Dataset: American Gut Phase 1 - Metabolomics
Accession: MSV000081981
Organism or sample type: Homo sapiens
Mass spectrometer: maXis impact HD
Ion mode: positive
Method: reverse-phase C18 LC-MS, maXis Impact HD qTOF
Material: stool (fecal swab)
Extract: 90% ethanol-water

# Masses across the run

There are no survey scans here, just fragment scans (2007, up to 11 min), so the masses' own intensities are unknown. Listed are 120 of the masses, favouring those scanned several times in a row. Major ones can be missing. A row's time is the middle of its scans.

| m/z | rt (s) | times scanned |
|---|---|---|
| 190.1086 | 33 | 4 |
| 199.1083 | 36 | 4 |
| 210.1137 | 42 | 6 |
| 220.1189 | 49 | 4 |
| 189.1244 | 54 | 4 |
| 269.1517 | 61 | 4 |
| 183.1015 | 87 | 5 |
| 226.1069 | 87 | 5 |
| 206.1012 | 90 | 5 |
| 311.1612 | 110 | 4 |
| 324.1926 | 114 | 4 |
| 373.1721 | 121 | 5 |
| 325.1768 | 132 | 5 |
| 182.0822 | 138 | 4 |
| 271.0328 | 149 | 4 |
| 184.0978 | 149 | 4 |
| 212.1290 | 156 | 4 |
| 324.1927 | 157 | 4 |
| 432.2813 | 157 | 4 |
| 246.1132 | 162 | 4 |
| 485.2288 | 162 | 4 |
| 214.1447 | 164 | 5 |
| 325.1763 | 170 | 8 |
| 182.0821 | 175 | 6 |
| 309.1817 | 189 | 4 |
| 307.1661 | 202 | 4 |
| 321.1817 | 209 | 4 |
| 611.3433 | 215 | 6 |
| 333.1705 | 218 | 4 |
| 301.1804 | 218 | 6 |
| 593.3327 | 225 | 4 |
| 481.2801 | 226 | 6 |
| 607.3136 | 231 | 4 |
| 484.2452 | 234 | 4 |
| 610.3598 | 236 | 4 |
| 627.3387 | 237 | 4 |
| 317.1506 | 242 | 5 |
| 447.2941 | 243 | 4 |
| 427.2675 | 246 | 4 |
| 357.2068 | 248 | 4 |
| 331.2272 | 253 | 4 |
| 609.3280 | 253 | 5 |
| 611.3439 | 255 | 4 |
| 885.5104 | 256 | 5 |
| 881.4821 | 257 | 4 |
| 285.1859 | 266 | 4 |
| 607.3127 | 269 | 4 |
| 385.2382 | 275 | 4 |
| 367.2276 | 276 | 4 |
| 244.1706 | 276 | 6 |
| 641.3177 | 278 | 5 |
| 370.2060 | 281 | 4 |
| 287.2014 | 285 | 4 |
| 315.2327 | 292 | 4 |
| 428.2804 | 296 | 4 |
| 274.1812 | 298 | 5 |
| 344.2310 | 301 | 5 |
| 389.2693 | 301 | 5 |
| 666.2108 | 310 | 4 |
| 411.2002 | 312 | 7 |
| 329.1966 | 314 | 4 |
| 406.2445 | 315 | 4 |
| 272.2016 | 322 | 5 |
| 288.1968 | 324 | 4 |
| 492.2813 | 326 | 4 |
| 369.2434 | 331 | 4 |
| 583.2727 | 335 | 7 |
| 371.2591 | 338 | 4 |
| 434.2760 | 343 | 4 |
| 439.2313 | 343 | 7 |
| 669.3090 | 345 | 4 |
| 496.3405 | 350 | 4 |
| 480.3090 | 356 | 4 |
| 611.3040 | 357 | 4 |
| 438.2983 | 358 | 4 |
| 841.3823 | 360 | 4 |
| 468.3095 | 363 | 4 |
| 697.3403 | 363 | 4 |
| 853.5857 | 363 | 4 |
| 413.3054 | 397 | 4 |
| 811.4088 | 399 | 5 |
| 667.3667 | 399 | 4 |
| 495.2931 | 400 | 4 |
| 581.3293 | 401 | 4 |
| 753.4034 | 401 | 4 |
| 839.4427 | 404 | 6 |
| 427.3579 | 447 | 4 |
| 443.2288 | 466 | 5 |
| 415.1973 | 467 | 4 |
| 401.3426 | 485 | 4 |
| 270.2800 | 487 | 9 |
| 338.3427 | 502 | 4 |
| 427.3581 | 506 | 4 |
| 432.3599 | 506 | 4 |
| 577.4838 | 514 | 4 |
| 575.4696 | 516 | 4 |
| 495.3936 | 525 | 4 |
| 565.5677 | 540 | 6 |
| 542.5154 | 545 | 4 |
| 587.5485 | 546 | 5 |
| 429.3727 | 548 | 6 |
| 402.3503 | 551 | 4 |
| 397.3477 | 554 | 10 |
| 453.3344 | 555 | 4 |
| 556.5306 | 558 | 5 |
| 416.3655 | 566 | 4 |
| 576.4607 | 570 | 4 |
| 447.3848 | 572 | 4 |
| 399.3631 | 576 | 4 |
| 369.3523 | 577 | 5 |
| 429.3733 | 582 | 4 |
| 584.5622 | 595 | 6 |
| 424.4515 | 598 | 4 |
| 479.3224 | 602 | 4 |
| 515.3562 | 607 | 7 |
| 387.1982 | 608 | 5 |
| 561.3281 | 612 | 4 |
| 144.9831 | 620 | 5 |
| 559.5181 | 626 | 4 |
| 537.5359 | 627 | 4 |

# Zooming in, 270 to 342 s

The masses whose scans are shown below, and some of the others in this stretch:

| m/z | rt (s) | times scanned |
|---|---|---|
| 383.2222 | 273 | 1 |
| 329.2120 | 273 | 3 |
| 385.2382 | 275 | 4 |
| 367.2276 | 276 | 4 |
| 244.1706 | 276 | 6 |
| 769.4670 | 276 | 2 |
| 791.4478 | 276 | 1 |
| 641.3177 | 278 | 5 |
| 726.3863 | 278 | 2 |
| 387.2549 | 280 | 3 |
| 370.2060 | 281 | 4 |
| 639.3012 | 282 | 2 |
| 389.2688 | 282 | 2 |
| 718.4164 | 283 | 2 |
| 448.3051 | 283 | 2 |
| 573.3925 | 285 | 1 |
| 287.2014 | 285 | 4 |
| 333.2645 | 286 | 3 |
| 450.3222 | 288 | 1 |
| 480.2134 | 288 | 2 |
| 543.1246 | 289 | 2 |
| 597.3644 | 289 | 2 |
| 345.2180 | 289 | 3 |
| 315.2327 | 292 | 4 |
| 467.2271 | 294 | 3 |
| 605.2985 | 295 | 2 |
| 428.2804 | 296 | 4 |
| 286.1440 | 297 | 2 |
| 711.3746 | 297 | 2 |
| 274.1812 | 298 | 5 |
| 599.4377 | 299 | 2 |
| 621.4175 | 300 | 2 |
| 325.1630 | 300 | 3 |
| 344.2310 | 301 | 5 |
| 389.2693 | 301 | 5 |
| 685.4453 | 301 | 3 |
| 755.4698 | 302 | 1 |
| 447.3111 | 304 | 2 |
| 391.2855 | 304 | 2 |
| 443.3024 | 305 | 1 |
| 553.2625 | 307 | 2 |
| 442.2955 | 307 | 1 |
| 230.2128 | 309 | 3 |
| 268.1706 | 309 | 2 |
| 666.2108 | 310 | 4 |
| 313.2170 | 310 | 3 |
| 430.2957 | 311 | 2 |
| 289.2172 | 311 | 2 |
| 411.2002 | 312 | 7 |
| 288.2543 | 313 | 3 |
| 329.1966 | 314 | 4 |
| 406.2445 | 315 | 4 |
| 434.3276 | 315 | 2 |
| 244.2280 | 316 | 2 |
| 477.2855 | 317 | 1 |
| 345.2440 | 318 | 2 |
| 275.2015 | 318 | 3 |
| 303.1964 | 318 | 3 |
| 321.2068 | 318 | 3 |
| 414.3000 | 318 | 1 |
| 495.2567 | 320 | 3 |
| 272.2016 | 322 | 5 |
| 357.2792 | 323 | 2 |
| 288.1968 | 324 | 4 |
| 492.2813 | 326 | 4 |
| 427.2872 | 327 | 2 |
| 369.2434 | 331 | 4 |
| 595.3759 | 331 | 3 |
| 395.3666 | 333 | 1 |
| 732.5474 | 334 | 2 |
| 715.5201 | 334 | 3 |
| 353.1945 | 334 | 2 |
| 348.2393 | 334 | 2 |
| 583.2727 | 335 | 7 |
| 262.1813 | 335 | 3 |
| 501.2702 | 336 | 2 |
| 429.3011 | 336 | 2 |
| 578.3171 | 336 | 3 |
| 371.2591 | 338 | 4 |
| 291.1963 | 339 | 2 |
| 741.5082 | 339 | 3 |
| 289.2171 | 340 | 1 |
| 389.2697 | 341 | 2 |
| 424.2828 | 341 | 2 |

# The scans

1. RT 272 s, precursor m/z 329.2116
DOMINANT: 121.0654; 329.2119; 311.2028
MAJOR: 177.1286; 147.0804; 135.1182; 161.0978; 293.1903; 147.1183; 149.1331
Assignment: Ion formula C21H29O3+; adduct and structure open. Class: Steroids and steroid derivatives.
Annotated peaks:
- 329.2119 C21H29O3+ (precursor)
- 311.2028 C21H27O2+
- 293.1903 C21H25O+
- 177.1286 C12H17O+
- 161.0978 C11H13O+
- 149.1331 C11H17+
- 147.1183 C11H15+
- 147.0804 C10H11O+
- 135.1182 C10H15+
- 121.0654 C8H9O+

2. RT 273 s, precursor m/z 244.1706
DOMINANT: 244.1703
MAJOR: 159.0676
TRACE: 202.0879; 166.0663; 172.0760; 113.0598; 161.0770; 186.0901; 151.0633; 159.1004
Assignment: Ion formula C16H22NO+; adduct and structure open.

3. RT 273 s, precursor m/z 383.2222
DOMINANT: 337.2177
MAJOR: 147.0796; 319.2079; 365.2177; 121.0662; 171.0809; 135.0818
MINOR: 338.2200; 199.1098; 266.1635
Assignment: Ion formula C24H31O4+; adduct and structure open. Class: Steroids and steroid derivatives.
Annotated peaks:
- 337.2177 C23H29O2+
- 319.2079 C23H27O+
- 171.0809 C12H11O+
- 135.0818 C9H11O+
- 121.0662 C8H9O+
Possible structures (probability):
- CC(C=CC(=O)O)C1CCC2C3C(O)CC4=CC(=O)C=CC4(C)C3CC(O)C12C as [M+H-H2O]+: 0.10
- CC(C=CC(=O)O)C1CCC2C3CCC4=CC(=O)C=CC4(C)C3CC(=O)C12C as [M+H]+ (in silico): 0.09
- not listed: 0.81

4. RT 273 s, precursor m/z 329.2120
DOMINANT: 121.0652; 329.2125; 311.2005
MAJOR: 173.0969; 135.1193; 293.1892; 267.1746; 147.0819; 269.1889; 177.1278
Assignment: C21H29O3+; most likely C21H28O3 as [M+H]+. No structure assigned. Class: Steroids and steroid derivatives.
Annotated peaks:
- 329.2125 C21H29O3+ (precursor)
- 267.1746 C19H23O+
- 177.1278 C12H17O+
- 173.0969 C12H13O+
- 147.0819 C10H11O+
- 121.0652 C8H9O+

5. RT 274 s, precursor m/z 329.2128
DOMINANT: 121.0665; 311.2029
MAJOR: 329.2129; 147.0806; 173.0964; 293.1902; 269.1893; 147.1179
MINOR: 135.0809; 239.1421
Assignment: C21H29O3+; most likely C21H28O3 as [M+H]+. No structure assigned. Class: Steroids and steroid derivatives.
Annotated peaks:
- 329.2129 C21H29O3+ (precursor)
- 311.2029 C21H27O2+
- 293.1902 C21H25O+
- 173.0964 C12H13O+
- 147.1179 C11H15+
- 147.0806 C10H11O+
- 135.0809 C9H11O+

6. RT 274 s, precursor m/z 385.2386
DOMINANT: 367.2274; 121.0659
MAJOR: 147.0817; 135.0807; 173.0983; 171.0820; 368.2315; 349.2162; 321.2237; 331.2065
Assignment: Ion formula C24H33O4+; adduct and structure open.
Annotated peaks:
- 367.2274 C24H31O3+
- 331.2065 C24H27O+
- 321.2237 C23H29O+
- 171.0820 C12H11O+
- 147.0817 C10H11O+
- 135.0807 C9H11O+
- 121.0659 C8H9O+

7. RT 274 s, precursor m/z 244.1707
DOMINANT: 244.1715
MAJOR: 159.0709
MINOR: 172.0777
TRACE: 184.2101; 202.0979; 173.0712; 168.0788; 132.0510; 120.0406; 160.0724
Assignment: Ion formula C16H22NO+; adduct and structure open. This scan alone may not settle the call.

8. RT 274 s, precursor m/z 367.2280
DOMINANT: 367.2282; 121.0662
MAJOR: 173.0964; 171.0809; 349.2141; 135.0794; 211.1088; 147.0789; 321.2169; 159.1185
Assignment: Ion formula C24H31O3+; adduct and structure open.

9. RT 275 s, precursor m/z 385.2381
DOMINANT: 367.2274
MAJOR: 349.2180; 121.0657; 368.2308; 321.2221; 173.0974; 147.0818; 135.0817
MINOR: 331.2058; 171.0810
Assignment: Ion formula C24H33O4+; adduct and structure open.
Annotated peaks:
- 367.2274 C24H31O3+
- 349.2180 C24H29O2+
- 331.2058 C24H27O+
- 321.2221 C23H29O+
- 173.0974 C12H13O+
- 171.0810 C12H11O+
- 147.0818 C10H11O+
- 135.0817 C9H11O+
- 121.0657 C8H9O+

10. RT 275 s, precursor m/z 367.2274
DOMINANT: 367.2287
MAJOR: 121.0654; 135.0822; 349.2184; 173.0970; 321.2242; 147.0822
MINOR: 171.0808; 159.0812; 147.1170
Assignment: Ion formula C24H31O3+; adduct and structure open. Class: Steroids and steroid derivatives.
Annotated peaks:
- 367.2287 C24H31O3+ (precursor)
- 349.2184 C24H29O2+
- 321.2242 C23H29O+
- 173.0970 C12H13O+
- 171.0808 C12H11O+
- 159.0812 C11H11O+
- 147.1170 C11H15+
- 147.0822 C10H11O+
- 121.0654 C8H9O+

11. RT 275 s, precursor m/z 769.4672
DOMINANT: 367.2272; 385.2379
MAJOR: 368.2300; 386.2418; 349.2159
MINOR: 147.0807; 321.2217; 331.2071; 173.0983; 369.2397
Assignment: Ion formula probably C48H65O8+.
Annotated peaks:
- 385.2379 C24H33O4+
- 367.2272 C24H31O3+
- 331.2071 C24H27O+
- 321.2217 C23H29O+
- 147.0807 C10H11O+

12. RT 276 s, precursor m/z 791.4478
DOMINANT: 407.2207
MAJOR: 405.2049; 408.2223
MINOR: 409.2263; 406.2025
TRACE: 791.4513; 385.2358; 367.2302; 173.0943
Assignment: Ion formula C48H64NaO8+; adduct and structure open.
Annotated peaks:
- 791.4513 C48H64NaO8+ (precursor)
- 407.2207 C24H32NaO4+
- 405.2049 C24H30NaO4+

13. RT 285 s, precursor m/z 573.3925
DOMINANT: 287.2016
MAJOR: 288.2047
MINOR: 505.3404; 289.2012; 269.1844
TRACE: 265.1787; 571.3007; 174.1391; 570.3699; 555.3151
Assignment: The ion at 287.2016 would be the monomer if this is a proton-bound dimer. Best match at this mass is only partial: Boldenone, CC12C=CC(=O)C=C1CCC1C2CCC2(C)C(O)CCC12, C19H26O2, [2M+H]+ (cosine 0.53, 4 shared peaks).

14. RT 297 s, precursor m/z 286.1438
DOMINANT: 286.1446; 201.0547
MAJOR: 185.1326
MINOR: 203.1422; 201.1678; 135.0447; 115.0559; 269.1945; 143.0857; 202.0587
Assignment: Ion formula C17H20NO3+; adduct and structure open. Class: Benzodioxoles.
Annotated peaks:
- 286.1446 C17H20NO3+ (precursor)
- 201.0547 C12H9O3+
- 185.1326 C14H17+
- 143.0857 C11H11+
- 135.0447 C8H7O2+

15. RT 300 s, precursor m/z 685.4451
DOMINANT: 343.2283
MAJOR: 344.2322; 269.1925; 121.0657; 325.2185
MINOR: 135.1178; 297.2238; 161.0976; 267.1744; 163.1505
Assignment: Ion formula C44H61O6+; adduct and structure open. Class: Steroids and steroid derivatives.
Annotated peaks:
- 343.2283 C22H31O3+
- 325.2185 C22H29O2+
- 297.2238 C21H29O+
- 269.1925 C19H25O+
- 161.0976 C11H13O+
- 135.1178 C10H15+
- 121.0657 C8H9O+

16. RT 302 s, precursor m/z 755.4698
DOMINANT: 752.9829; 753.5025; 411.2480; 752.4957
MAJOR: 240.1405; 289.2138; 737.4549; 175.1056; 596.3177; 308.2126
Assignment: No confident match or formula.

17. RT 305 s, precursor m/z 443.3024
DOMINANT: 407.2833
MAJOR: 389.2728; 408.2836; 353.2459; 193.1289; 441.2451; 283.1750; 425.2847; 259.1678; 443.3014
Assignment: Losses from the precursor: 2 H2O to 407.2833, 3 H2O to 389.2728.

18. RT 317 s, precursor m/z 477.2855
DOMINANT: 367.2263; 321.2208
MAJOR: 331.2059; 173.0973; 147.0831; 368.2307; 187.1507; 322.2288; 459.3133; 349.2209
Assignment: Unassigned.

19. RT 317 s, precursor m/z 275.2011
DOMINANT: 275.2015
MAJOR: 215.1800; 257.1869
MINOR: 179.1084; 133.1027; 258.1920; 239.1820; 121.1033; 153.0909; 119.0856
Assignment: Ion formula C18H27O2+; adduct and structure open.
Annotated peaks:
- 275.2015 C18H27O2+ (precursor)
- 239.1820 C18H23+
- 215.1800 C16H23+
- 179.1084 C11H15O2+
- 153.0909 C9H13O2+
- 133.1027 C10H13+
- 119.0856 C9H11+

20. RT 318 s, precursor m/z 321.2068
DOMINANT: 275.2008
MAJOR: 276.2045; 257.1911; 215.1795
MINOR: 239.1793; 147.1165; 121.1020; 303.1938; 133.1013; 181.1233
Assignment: Ion formula C19H29O4+; adduct and structure open. This ion alone may not settle the call.
Annotated peaks:
- 275.2008 C18H27O2+
- 257.1911 C18H25O+
- 181.1233 C11H17O2+
- 133.1013 C10H13+
- 121.1020 C9H13+

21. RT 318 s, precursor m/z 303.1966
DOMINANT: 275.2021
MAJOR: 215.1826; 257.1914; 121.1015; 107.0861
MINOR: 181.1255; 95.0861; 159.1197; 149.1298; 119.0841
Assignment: Ion formula C19H27O3+; adduct and structure open.
Annotated peaks:
- 275.2021 C18H27O2+
- 257.1914 C18H25O+
- 121.1015 C9H13+
- 107.0861 C8H11+
- 95.0861 C7H11+

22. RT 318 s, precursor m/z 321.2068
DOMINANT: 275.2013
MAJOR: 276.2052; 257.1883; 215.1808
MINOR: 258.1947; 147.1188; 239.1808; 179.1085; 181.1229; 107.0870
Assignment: C19H29O4+; most likely C19H28O4 as [M+H]+. No structure assigned.
Annotated peaks:
- 275.2013 C18H27O2+
- 239.1808 C18H23+
- 215.1808 C16H23+
- 181.1229 C11H17O2+
- 179.1085 C11H15O2+
- 107.0870 C8H11+

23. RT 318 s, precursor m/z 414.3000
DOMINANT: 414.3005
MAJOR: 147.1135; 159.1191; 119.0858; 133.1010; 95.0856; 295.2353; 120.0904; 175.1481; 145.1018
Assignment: Ion formula C26H40NO3+; adduct and structure open.

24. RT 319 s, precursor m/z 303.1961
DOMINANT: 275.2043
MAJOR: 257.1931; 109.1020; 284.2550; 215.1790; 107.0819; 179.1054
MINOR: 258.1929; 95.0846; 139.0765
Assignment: Comes out with scan 22, and together they fit one molecule, C19H28O4, as [M+H]+ there and [M+H-H2O]+ here. That would make the ion C19H27O3+.

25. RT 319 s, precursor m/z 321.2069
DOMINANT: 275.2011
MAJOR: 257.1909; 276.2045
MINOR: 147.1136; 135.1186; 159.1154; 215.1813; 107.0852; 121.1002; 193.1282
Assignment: C19H29O4+; most likely C19H28O4 as [M+H]+. No structure assigned.
Annotated peaks:
- 275.2011 C18H27O2+
- 257.1909 C18H25O+
- 215.1813 C16H23+
- 107.0852 C8H11+

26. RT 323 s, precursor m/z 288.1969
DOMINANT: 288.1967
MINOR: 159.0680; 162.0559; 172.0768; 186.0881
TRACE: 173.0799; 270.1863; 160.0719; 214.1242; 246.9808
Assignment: Ion formula C18H26NO2+; adduct and structure open. Class: Quinolines and derivatives.
Annotated peaks:
- 288.1967 C18H26NO2+ (precursor)
- 270.1863 C18H24NO+
- 214.1242 C14H16NO+
- 172.0768 C11H10NO+
- 162.0559 C9H8NO2+
- 159.0680 C10H9NO+•

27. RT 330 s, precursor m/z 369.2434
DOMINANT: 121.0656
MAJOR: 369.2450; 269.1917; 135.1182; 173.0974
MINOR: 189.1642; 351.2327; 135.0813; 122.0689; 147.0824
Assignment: Ion formula C24H33O3+; adduct and structure open. Class: Steroids and steroid derivatives.
Annotated peaks:
- 369.2450 C24H33O3+ (precursor)
- 351.2327 C24H31O2+
- 269.1917 C19H25O+
- 189.1642 C14H21+
- 173.0974 C12H13O+
- 135.1182 C10H15+
- 135.0813 C9H11O+
- 121.0656 C8H9O+

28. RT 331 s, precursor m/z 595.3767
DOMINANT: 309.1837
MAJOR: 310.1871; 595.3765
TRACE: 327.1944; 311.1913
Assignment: Ion formula C38H52NaO4+; adduct and structure open.
Annotated peaks:
- 595.3765 C38H52NaO4+ (precursor)
- 309.1837 C19H26NaO2+

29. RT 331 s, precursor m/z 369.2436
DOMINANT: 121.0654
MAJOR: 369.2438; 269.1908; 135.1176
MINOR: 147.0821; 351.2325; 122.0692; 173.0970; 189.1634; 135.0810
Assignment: Ion formula C24H33O3+; adduct and structure open. Class: Steroids and steroid derivatives.
Annotated peaks:
- 369.2438 C24H33O3+ (precursor)
- 351.2325 C24H31O2+
- 269.1908 C19H25O+
- 173.0970 C12H13O+
- 147.0821 C10H11O+
- 135.1176 C10H15+
- 135.0810 C9H11O+
- 121.0654 C8H9O+

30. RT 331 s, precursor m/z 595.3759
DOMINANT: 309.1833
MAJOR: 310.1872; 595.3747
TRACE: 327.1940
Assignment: Ion formula C38H52NaO4+; adduct and structure open.
Annotated peaks:
- 595.3747 C38H52NaO4+ (precursor)
- 309.1833 C19H26NaO2+

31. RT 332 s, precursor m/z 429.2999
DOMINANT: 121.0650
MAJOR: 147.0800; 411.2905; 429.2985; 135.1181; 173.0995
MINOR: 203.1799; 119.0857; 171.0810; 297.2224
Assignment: Ion formula C27H41O4+; adduct and structure open.
Annotated peaks:
- 429.2985 C27H41O4+ (precursor)
- 411.2905 C27H39O3+
- 297.2224 C21H29O+
- 203.1799 C15H23+
- 171.0810 C12H11O+
- 135.1181 C10H15+
- 121.0650 C8H9O+
- 119.0857 C9H11+

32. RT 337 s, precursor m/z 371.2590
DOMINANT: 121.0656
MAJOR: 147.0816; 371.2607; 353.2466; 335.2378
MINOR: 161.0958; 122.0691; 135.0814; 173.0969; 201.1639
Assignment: Ion formula C24H35O3+; adduct and structure open. Class: Steroids and steroid derivatives.
Annotated peaks:
- 371.2607 C24H35O3+ (precursor)
- 335.2378 C24H31O+
- 201.1639 C15H21+
- 173.0969 C12H13O+
- 147.0816 C10H11O+
- 135.0814 C9H11O+
- 121.0656 C8H9O+

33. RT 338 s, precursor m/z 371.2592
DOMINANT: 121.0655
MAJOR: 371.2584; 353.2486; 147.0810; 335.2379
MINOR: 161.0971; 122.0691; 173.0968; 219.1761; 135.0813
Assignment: Ion formula C24H35O3+; adduct and structure open. Class: Steroids and steroid derivatives.
Annotated peaks:
- 371.2584 C24H35O3+ (precursor)
- 353.2486 C24H33O2+
- 335.2379 C24H31O+
- 219.1761 C15H23O+
- 173.0968 C12H13O+
- 161.0971 C11H13O+
- 147.0810 C10H11O+
- 135.0813 C9H11O+
- 121.0655 C8H9O+

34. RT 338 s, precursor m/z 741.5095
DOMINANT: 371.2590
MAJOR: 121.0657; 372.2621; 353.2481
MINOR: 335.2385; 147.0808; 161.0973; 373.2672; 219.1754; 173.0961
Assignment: Ion formula C48H69O6+; adduct and structure open. Class: Steroids and steroid derivatives.
Annotated peaks:
- 371.2590 C24H35O3+
- 353.2481 C24H33O2+
- 335.2385 C24H31O+
- 219.1754 C15H23O+
- 173.0961 C12H13O+
- 161.0973 C11H13O+
- 147.0808 C10H11O+
- 121.0657 C8H9O+

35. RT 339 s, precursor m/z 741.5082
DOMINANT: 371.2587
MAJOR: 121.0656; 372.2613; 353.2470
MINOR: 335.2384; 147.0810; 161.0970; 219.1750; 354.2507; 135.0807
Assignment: Ion formula C48H69O6+; adduct and structure open. Class: Steroids and steroid derivatives.
Annotated peaks:
- 371.2587 C24H35O3+
- 335.2384 C24H31O+
- 219.1750 C15H23O+
- 161.0970 C11H13O+
- 147.0810 C10H11O+
- 135.0807 C9H11O+
- 121.0656 C8H9O+

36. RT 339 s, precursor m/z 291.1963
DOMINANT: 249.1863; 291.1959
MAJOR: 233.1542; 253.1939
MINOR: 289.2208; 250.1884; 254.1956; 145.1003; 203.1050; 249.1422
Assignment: Ion formula C18H27O3+; adduct and structure open.
Annotated peaks:
- 291.1959 C18H27O3+ (precursor)
- 249.1863 C16H25O2+
- 233.1542 C15H21O2+

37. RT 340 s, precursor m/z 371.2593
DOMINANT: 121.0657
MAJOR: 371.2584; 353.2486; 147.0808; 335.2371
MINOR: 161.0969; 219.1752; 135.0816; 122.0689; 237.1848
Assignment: Ion formula C24H35O3+; adduct and structure open. Class: Steroids and steroid derivatives.
Annotated peaks:
- 371.2584 C24H35O3+ (precursor)
- 353.2486 C24H33O2+
- 219.1752 C15H23O+
- 161.0969 C11H13O+
- 147.0808 C10H11O+
- 135.0816 C9H11O+
- 121.0657 C8H9O+

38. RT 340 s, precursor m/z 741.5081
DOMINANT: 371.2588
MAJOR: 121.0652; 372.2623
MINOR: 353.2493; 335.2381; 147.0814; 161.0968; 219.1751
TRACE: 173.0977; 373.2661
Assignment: Ion formula C48H69O6+; adduct and structure open. Class: Steroids and steroid derivatives.
Annotated peaks:
- 371.2588 C24H35O3+
- 353.2493 C24H33O2+
- 335.2381 C24H31O+
- 219.1751 C15H23O+
- 161.0968 C11H13O+
- 147.0814 C10H11O+
- 121.0652 C8H9O+

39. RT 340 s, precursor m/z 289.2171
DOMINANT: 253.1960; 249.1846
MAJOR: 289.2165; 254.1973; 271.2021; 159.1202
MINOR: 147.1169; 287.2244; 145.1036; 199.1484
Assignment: Ion formula C19H29O2+; adduct and structure open.

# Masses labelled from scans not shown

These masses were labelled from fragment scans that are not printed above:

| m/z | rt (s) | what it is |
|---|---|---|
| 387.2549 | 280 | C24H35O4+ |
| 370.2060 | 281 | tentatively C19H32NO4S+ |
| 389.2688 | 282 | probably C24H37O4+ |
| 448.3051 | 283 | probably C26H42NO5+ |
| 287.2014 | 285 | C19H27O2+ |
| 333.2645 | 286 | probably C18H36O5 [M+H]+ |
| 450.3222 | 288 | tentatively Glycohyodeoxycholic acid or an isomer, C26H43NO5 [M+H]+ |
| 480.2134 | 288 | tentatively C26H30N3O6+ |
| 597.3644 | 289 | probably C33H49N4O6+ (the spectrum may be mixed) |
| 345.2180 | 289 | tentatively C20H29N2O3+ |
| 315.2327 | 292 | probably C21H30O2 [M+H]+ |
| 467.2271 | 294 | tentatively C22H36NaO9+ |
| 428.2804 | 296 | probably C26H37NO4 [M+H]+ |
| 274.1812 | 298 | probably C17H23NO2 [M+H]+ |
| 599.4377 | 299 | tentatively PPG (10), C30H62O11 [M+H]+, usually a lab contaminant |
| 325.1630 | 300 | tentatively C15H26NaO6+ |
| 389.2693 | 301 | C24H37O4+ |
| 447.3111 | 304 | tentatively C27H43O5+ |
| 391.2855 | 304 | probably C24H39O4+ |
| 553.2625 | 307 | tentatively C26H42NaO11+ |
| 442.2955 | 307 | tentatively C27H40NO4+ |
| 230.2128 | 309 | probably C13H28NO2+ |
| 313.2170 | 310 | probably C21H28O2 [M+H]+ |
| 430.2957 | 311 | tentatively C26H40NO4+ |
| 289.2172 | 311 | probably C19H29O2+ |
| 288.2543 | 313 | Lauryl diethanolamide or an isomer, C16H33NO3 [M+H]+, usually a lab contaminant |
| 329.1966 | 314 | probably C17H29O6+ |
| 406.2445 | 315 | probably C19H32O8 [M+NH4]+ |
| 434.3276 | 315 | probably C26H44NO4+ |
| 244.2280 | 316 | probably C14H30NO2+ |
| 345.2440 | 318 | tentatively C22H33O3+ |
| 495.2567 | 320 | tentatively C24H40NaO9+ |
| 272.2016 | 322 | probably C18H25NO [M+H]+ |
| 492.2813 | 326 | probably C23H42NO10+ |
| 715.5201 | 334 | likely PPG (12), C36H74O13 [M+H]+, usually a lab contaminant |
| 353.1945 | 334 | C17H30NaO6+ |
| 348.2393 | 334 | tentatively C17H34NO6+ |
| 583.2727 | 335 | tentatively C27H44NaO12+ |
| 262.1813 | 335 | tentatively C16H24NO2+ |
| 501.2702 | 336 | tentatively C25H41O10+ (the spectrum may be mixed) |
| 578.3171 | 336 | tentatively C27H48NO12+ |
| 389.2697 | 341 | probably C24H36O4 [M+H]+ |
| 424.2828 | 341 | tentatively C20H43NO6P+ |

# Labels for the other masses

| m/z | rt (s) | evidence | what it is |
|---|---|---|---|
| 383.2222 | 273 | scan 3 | C24H31O4+ |
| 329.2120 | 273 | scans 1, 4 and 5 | probably C21H28O3 [M+H]+ |
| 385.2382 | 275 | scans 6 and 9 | C24H33O4+ |
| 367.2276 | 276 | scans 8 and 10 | probably C24H31O3+ |
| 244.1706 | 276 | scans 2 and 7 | probably C16H22NO+ |
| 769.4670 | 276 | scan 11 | tentatively C48H65O8+ |
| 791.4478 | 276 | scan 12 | C48H64NaO8+ |
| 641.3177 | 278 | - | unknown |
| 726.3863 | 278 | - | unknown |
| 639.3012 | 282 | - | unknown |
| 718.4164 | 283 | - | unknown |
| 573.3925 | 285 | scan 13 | unknown |
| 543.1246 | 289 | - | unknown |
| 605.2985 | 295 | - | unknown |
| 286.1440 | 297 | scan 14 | C17H20NO3+ |
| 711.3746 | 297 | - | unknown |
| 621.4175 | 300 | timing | probably [M+Na]+ of the molecule that gives 599.4377 (tentatively PPG (10)), usually a lab contaminant |
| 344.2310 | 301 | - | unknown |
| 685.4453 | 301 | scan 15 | C44H61O6+ |
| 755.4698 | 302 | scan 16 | unknown |
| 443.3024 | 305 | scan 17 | unknown |
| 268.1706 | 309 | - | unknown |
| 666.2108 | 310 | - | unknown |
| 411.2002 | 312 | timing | probably [M+Na]+ of the molecule that gives 406.2445 (C19H32O8) |
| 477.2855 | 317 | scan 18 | unknown |
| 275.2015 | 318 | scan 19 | C18H27O2+ |
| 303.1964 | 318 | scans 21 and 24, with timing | probably [M+H-H2O]+ of the molecule that gives 321.2068 (C19H28O4) |
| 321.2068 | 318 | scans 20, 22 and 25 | probably C19H28O4 [M+H]+ |
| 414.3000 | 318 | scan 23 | probably C26H40NO3+ |
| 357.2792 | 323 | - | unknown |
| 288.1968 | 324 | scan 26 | C18H26NO2+ |
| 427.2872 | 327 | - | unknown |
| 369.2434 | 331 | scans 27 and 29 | C24H33O3+ |
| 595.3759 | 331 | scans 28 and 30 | C38H52NaO4+ |
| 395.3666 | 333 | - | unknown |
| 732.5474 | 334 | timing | probably [M+NH4]+ of the molecule that gives 715.5201 (likely PPG (12)), usually a lab contaminant |
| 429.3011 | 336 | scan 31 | C27H41O4+ |
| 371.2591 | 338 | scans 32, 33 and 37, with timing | probably [M+H-H2O]+ of the molecule that gives 389.2697 (C24H36O4) |
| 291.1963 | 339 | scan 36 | C18H27O3+ |
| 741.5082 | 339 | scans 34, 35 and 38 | C48H69O6+ |
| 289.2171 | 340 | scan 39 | probably C19H29O2+ |

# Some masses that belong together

- At 299 s, 2 masses probably come from one molecule, tentatively PPG (10) (C30H62O11), usually a lab contaminant: 599.4377 [M+H]+ and 621.4175 [M+Na]+.
- At 315 s, 2 masses probably come from one molecule, C19H32O8: 406.2445 [M+NH4]+ and 411.2002 [M+Na]+.
- At 318 s, 2 masses probably come from one molecule, C19H28O4: 321.2068 [M+H]+ and 303.1964 [M+H-H2O]+.
- At 334 s, 2 masses probably come from one molecule, likely PPG (12) (C36H74O13), usually a lab contaminant: 715.5201 [M+H]+ and 732.5474 [M+NH4]+.
- At 341 s, 2 masses probably come from one molecule, C24H36O4: 389.2697 [M+H]+ and 371.2591 [M+H-H2O]+.